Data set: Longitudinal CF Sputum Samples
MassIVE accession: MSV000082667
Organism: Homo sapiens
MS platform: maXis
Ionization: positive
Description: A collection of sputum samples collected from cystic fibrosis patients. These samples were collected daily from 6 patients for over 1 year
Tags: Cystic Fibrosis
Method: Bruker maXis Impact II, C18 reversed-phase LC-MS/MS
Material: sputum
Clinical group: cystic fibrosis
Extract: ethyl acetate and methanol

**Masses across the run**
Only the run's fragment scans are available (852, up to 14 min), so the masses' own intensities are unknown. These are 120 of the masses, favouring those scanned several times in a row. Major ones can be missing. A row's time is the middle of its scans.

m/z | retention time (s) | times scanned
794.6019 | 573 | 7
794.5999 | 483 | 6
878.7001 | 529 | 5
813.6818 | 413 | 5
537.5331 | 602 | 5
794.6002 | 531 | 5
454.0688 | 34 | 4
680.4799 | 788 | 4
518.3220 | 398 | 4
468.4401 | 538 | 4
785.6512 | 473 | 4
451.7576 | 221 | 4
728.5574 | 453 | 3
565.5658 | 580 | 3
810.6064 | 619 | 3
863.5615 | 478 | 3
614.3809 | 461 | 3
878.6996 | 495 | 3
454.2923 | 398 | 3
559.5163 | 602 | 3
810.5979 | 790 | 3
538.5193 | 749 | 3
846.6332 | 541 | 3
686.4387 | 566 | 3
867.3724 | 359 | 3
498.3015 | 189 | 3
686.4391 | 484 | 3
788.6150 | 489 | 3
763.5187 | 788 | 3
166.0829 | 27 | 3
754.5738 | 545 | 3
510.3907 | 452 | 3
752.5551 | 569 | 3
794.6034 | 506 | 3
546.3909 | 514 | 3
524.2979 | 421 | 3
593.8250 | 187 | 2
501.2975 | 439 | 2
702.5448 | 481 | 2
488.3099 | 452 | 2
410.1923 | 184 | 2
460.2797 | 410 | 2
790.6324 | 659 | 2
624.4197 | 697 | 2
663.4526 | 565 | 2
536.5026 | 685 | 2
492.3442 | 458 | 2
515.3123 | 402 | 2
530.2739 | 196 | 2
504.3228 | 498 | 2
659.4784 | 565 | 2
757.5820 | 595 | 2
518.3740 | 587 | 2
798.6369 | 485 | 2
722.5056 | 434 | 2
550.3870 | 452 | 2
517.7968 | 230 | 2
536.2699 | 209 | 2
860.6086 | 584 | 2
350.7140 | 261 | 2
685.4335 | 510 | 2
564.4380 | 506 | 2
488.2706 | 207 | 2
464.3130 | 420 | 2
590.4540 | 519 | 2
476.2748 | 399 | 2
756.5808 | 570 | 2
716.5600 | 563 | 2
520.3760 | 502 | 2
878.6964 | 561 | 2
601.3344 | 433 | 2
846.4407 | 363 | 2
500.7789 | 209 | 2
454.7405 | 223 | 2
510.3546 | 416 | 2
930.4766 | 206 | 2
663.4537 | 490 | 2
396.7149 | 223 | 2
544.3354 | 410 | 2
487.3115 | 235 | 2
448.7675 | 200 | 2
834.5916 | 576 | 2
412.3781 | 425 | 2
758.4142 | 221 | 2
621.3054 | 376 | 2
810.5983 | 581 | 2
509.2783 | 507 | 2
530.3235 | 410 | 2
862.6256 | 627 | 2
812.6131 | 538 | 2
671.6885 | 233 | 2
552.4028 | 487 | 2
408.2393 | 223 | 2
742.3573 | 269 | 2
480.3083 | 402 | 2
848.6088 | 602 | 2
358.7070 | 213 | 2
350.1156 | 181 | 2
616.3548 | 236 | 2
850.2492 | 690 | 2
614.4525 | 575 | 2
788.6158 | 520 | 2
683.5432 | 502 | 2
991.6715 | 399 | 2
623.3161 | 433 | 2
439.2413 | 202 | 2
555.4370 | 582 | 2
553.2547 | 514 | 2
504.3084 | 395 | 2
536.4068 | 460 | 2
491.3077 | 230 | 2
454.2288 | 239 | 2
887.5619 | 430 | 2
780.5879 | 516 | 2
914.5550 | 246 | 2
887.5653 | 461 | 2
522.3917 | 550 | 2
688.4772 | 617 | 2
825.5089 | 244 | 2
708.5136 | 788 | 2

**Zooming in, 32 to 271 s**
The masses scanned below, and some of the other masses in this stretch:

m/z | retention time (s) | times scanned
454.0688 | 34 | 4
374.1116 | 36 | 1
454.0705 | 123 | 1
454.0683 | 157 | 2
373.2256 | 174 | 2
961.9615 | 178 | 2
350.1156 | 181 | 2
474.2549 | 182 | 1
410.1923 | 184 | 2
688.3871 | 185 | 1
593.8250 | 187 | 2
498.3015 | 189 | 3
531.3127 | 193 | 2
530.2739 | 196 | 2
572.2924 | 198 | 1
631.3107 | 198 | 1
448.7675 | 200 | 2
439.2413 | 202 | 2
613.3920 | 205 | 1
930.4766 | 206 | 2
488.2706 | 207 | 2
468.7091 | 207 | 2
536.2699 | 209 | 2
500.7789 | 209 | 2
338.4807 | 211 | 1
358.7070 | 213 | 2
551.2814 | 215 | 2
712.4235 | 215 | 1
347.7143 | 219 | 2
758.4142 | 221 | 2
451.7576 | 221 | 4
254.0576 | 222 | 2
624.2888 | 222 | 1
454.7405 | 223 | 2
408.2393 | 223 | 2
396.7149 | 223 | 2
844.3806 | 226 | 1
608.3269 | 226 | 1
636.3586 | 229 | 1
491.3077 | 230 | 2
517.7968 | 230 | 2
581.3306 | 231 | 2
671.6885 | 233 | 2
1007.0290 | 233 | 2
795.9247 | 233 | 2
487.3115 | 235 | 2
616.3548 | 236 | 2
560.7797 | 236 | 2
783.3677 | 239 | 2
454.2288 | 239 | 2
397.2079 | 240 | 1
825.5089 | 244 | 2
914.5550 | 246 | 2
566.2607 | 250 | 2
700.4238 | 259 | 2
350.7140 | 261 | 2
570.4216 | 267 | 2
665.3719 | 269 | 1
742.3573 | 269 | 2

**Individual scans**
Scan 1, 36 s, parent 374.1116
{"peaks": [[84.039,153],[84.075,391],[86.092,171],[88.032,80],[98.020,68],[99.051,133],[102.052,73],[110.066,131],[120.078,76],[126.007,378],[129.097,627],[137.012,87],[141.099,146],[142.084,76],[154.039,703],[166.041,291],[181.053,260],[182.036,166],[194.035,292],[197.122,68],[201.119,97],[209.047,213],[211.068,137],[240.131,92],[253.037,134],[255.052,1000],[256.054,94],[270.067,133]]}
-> Tentatively CC(N)C(NC(=O)C(=NOC(C)(C)C(=O)O)c1csc(N)n1)C(=O)O or a related isomer (C13H19N5O6S, [M+H]+).
Peaks: 211.068 C4H11N4O6+ (loss of C9H9NS); 253.037 C9H9N4O3S+ (loss of C4H11NO3)
Possible structures for C13H19N5O6S [M+H]+ (probability): CC(N)C(NC(=O)C(=NOC(C)(C)C(=O)O)c1csc(N)n1)C(=O)O, p=35%; none of these, p=65%

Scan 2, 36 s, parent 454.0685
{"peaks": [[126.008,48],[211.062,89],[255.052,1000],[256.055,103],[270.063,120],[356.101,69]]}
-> Tentative composition C13H20N5O9S2+.
Peaks: 356.101 C13H18N5O5S+ (loss of H2O4S)
Possible structures for C13H19N5O9S2 [M+H]+ (probability): SQ 26, CC(NS(=O)(=O)O)C(NC(=O)C(=NOC(C)(C)C(=O)O)c1csc(N)n1)C(=O)O, p=49%; none of these, p=51%

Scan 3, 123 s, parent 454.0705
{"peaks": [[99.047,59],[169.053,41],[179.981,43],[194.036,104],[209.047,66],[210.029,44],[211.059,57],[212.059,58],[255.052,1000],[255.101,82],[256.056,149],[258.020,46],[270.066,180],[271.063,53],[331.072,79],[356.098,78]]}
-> Tentative composition C13H20N5O9S2+.
Peaks: 258.020 C5H12N3O5S2+ (loss of C8H8N2O4)
Possible structures for C13H19N5O9S2 [M+H]+ (probability): SQ 26, CC(NS(=O)(=O)O)C(NC(=O)C(=NOC(C)(C)C(=O)O)c1csc(N)n1)C(=O)O, p=49%; none of these, p=51%

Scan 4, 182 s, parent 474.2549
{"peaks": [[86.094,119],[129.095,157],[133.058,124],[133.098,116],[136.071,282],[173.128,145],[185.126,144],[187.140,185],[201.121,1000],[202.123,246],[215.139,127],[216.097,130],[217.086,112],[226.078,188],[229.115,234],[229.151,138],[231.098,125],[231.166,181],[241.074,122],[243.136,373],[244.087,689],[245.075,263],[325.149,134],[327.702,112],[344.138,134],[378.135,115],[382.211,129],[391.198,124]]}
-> Tentative composition C20H36N5O8+. A better scan would help confirm this.
Peaks: 133.098 C5H13N2O2+; 136.071 C3H10N3O3+; 173.128 C8H17N2O2+; 215.139 C10H19N2O3+; 216.097 C8H14N3O4+; 217.086 C13H13O3+; 229.115 C5H17N4O6+; 231.098 C9H15N2O5+; 241.074 C17H9N2+; 243.136 C16H19O2+; 245.075 C9H13N2O6+; 325.149 C14H21N4O5+ (loss of C6H15NO3); 382.211 C17H28N5O5+ (loss of C3H8O3); 391.198 C19H27N4O5+

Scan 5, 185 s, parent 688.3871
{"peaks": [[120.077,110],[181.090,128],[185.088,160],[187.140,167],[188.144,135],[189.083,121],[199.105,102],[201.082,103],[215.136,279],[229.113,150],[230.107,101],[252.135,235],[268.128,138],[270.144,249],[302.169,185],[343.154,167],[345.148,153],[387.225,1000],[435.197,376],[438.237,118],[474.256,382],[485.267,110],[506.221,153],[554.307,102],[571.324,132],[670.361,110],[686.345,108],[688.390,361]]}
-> C40H47FN9O+ fits the precursor's mass; [M+H]+ of C40H46FN9O. Structure not assigned.
Peaks: 189.083 C11H10FN2+; 201.082 C12H10FN2+; 229.113 C14H14FN2+; 230.107 C13H13FN3+; 252.135 C10H15FN7+; 268.128 C13H14N7+; 270.144 C13H16N7+; 302.169 C14H20N7O+; 343.154 C21H19N4O+; 435.197 C28H24FN4+; 506.221 C28H25FN9+ (loss of C12H22O); 688.390 C40H47FN9O+ (precursor)

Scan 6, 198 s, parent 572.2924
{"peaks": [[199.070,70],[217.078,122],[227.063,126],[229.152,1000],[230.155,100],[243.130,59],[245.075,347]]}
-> C25H42N5O10+; most likely C25H41N5O10 as [M+H]+. No structure assigned. A better scan would help confirm this.
Peaks: 199.070 C8H11N2O4+; 243.130 C6H19N4O6+; 245.075 C9H13N2O6+

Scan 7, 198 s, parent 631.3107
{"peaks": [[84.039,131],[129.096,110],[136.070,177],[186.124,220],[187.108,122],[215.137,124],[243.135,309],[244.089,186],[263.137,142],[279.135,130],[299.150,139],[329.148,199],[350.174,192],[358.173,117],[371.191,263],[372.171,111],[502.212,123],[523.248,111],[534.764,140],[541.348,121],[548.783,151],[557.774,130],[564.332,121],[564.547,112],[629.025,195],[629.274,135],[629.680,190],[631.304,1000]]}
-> Tentative composition C28H44N6NaO9+. This ion alone may not settle the call.
Peaks: 502.212 C23H33N3NaO8+ (loss of C5H11N3O); 631.304 C28H44N6NaO9+ (precursor)

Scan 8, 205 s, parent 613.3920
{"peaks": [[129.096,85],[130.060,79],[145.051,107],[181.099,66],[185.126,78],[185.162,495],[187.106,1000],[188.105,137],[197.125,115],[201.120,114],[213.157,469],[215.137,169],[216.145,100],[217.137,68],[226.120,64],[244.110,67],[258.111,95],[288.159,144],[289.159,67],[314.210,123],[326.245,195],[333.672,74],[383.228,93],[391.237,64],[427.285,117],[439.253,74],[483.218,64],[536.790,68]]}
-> C29H53N6O8+; most likely C29H52N6O8 as [M+H]+. No structure assigned.
Peaks: 130.060 C4H8N3O2+; 181.099 C14H13+; 197.125 C5H17N4O4+; 216.145 C8H18N5O2+; 244.110 C18H14N+; 258.111 C15H16NO3+; 288.159 C17H22NO3+; 314.210 C20H28NO2+; 383.228 C18H31N4O5+

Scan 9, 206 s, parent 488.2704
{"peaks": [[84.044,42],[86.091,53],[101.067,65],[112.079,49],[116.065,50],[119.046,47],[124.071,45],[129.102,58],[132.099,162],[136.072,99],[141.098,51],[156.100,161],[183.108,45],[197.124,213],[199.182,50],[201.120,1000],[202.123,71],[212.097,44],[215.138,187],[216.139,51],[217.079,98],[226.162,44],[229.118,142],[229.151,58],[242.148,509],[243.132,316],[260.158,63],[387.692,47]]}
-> C21H38N5O8+; most likely C21H37N5O8 as [M+H]+. No structure assigned.
Peaks: 84.044 C4H6NO+; 119.046 C3H7N2O3+; 129.102 C6H13N2O+; 136.072 C3H10N3O3+; 183.108 C4H15N4O4+; 197.124 C5H17N4O4+; 215.138 C10H19N2O3+; 229.118 C10H17N2O4+; 242.148 C11H20N3O3+; 243.132 C11H19N2O4+; 260.158 C11H22N3O4+

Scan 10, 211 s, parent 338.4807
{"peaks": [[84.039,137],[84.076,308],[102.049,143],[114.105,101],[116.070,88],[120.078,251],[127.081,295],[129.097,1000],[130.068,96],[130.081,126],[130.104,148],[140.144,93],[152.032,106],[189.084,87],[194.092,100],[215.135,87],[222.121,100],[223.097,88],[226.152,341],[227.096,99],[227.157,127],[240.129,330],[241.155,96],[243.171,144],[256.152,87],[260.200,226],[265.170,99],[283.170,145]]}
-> Low-mass fragments fit 116.070 C5H10NO2+. No confident formula. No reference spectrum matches.

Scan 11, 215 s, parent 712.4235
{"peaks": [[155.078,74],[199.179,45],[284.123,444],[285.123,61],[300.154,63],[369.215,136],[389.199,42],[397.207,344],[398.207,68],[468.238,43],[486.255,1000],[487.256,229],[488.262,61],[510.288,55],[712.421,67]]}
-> C33H58N7O10+; most likely C33H57N7O10 as [M+H]+. No structure assigned. Class: Carboxylic acids and derivatives.
Peaks: 285.123 C16H17N2O3+; 468.238 C16H34N7O9+; 712.421 C33H58N7O10+ (precursor)

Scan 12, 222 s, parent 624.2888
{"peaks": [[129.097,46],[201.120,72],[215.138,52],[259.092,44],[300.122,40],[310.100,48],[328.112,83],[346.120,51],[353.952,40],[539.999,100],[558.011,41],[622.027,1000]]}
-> The ion is C28H42N5O11+. A better scan would help confirm this. Some main peaks are unassigned, so the spectrum may be mixed.

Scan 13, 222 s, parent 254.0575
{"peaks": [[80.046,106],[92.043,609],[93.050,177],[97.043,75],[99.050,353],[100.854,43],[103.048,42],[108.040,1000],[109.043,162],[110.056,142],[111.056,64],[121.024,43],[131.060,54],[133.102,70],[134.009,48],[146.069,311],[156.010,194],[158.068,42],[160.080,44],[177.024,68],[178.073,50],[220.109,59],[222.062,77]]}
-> C10H12N3O3S+; most likely C10H11N3O3S as [M+H]+. No structure assigned.

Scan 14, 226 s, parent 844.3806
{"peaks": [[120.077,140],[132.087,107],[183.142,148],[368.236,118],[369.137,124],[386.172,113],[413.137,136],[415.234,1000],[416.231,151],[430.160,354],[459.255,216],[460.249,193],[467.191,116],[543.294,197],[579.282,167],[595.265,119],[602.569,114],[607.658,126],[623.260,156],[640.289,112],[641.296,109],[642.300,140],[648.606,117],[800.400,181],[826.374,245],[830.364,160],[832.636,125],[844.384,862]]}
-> Losses from the precursor: H2O to 826.374, C8H13NO5 to 641.296. No confident formula. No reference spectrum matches.

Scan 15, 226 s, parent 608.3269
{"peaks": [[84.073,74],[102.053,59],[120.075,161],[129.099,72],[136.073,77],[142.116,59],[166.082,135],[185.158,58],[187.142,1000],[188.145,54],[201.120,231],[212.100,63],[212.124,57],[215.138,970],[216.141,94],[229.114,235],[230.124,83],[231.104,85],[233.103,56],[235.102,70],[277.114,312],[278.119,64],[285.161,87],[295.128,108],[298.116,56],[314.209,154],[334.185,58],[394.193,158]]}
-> C29H46N5O9+; most likely C29H45N5O9 as [M+H]+. No structure assigned.
Peaks: 120.075 C3H10N3O2+; 166.082 C4H12N3O4+; 212.124 C6H18N3O5+; 215.138 C10H19N2O3+; 229.114 C5H17N4O6+; 230.124 C8H16N5O3+; 235.102 C7H15N4O5+; 277.114 C9H17N4O6+; 295.128 C14H19N2O5+
Possible structures for C29H45N5O9 [M+H]+ (probability): CCC(C)C(NC(=O)C(N)C(C)O)C(=O)NC(C(=O)NC(CCC(=O)O)C(=O)NC(Cc1ccccc1)C(=O)O)C(C)C (in silico), p=9%; CC(C)CC(NC(=O)C(N)C(C)O)C(=O)NC(C(=O)NC(CCC(=O)O)C(=O)NC(Cc1ccccc1)C(=O)O)C(C)C (in silico), p=3%; none of these, p=88%

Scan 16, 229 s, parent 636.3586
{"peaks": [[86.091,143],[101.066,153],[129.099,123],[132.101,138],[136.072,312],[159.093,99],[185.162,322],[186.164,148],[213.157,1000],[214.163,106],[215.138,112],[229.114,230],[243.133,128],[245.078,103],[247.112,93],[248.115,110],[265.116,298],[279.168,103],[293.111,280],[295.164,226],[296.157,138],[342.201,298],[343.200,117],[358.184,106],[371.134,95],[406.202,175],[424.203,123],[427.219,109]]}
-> C31H50N5O9+; most likely C31H49N5O9 as [M+H]+. No structure assigned.
Peaks: 132.101 C6H14NO2+; 136.072 C3H10N3O3+; 215.138 C10H19N2O3+; 229.114 C5H17N4O6+; 243.133 C11H19N2O4+; 247.112 C18H15O+; 248.115 C11H14N5O2+; 279.168 C15H23N2O3+; 295.164 C15H23N2O4+; 296.157 C9H22N5O6+; 342.201 C16H28N3O5+; 343.200 C20H27N2O3+; 371.134 C17H23O9+; 424.203 C15H30N5O9+

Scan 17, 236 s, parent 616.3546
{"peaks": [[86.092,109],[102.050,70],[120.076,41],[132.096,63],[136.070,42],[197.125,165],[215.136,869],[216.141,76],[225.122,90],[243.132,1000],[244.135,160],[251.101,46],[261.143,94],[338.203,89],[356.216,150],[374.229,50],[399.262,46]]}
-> C28H50N5O10+; most likely C28H49N5O10 as [M+H]+. No structure assigned.
Peaks: 120.076 C3H10N3O2+; 136.070 C3H10N3O3+; 197.125 C5H17N4O4+; 251.101 C12H15N2O4+; 261.143 C11H21N2O5+; 338.203 C12H28N5O6+

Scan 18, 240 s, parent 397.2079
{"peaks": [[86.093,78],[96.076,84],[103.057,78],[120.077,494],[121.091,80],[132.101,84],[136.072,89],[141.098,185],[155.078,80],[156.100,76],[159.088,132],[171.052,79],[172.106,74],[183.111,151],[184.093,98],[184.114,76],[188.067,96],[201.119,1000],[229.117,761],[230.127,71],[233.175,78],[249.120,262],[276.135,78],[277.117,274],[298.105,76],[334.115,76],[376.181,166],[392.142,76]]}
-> Tentative composition C18H29N4O6+. A better scan would help confirm this.
Peaks: 120.077 C3H10N3O2+; 132.101 C6H14NO2+; 136.072 C3H10N3O3+; 159.088 C5H11N4O2+; 171.052 C5H7N4O3+; 172.106 C7H14N3O2+; 183.111 C9H15N2O2+; 184.093 C4H14N3O5+; 188.067 C6H10N3O4+; 229.117 C10H17N2O4+ (loss of C8H12N2O2); 230.127 C13H16N3O+ (loss of C5H13NO5); 276.135 C14H18N3O3+ (loss of C4H11NO3); 277.117 C14H17N2O4+ (loss of C4H12N2O2)

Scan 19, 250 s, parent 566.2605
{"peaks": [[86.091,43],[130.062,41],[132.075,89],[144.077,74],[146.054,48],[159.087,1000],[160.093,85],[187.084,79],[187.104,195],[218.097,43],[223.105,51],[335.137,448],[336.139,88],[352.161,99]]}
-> C29H36N5O7+; most likely C29H35N5O7 as [M+H]+. No structure assigned.
Peaks: 132.075 C4H10N3O2+; 144.077 C5H10N3O2+; 159.087 C5H11N4O2+; 218.097 C16H12N+; 352.161 C15H22N5O5+
Possible structures for C29H35N5O7 [M+H]+ (probability): CC(C)C(NC(=O)C(N)CC(=O)O)C(=O)NC(Cc1c[nH]c2ccccc12)C(=O)NC(Cc1ccccc1)C(=O)O (in silico), p=13%; CC(C)C(N)C(=O)NC(CC(=O)O)C(=O)NC(Cc1c[nH]c2ccccc12)C(=O)NC(Cc1ccccc1)C(=O)O (in silico), p=5%; none of these, p=82%

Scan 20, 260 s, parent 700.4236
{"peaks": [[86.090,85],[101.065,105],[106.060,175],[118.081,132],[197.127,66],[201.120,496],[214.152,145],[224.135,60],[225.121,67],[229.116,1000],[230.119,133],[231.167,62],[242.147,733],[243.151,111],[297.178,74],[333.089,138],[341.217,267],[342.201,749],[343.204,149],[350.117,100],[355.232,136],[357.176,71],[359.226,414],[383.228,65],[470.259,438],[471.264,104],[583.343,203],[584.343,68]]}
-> The ion is C32H58N7O10+.
Peaks: 197.127 C10H17N2O2+; 224.135 C6H18N5O4+

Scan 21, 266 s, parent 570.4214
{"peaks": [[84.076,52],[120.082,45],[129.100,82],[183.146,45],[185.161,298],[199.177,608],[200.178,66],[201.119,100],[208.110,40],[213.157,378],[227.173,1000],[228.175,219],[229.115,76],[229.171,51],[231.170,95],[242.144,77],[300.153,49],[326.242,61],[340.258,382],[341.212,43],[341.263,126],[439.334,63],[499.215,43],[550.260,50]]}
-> C29H56N5O6+; most likely C29H55N5O6 as [M+H]+. No structure assigned.
Peaks: 120.082 C8H10N+; 208.110 C15H14N+; 229.115 C5H17N4O6+; 229.171 C15H21N2+; 231.170 C11H23N2O3+; 242.144 C6H20N5O5+; 300.153 C13H22N3O5+

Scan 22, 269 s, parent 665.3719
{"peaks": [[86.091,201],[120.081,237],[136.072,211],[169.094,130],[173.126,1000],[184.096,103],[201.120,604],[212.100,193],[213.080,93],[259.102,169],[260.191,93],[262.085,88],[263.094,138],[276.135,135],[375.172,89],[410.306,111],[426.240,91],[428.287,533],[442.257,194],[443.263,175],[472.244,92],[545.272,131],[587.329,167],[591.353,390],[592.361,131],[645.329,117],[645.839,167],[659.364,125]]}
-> Losses from the precursor: C6H6 to 587.329. Low-mass fragments fit 120.081 C8H10N+. No confident formula. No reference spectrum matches.

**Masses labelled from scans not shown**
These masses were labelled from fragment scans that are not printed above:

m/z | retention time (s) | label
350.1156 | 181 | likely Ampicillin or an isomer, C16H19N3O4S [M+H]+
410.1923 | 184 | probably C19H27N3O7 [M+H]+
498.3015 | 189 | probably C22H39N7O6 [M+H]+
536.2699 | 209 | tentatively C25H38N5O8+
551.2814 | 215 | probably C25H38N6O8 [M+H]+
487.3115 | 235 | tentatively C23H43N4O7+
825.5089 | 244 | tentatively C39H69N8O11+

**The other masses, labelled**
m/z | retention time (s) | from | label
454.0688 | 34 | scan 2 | tentatively C13H20N5O9S2+
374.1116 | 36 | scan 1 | tentatively CC(N)C(NC(=O)C(=NOC(C)(C)C(=O)O)c1csc(N)n1)C(=O)O or an isomer, C13H19N5O6S [M+H]+
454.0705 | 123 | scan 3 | tentatively C13H20N5O9S2+
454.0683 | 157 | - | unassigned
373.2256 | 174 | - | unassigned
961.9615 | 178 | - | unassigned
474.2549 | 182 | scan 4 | tentatively C20H36N5O8+
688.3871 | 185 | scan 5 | probably C40H46FN9O [M+H]+
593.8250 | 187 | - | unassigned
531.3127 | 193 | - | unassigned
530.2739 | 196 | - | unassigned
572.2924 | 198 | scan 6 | probably C25H41N5O10 [M+H]+
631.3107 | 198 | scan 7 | tentatively C28H44N6NaO9+
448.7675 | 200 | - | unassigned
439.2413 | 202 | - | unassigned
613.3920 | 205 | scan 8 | probably C29H52N6O8 [M+H]+
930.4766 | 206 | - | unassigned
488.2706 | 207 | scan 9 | probably C21H37N5O8 [M+H]+
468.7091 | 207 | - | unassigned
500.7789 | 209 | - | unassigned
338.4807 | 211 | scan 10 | unassigned
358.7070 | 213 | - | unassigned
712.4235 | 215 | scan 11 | probably C33H57N7O10 [M+H]+
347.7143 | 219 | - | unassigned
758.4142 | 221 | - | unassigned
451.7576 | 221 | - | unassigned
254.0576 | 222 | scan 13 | probably C10H11N3O3S [M+H]+
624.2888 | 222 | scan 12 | probably C28H42N5O11+ (the spectrum may be mixed)
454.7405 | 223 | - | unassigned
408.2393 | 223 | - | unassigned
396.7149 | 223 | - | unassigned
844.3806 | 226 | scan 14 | unassigned
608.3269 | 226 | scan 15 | probably C29H45N5O9 [M+H]+
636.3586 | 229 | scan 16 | probably C31H49N5O9 [M+H]+
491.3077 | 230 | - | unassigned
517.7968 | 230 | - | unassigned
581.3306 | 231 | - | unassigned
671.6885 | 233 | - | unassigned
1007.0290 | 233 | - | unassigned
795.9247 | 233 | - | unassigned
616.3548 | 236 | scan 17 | probably C28H49N5O10 [M+H]+
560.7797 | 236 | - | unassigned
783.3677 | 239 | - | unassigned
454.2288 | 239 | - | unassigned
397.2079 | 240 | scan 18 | tentatively C18H29N4O6+
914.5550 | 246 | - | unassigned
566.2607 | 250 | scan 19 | probably C29H35N5O7 [M+H]+
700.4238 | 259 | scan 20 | C32H58N7O10+
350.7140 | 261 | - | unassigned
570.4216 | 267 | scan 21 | probably C29H55N5O6 [M+H]+
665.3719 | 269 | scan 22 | unassigned
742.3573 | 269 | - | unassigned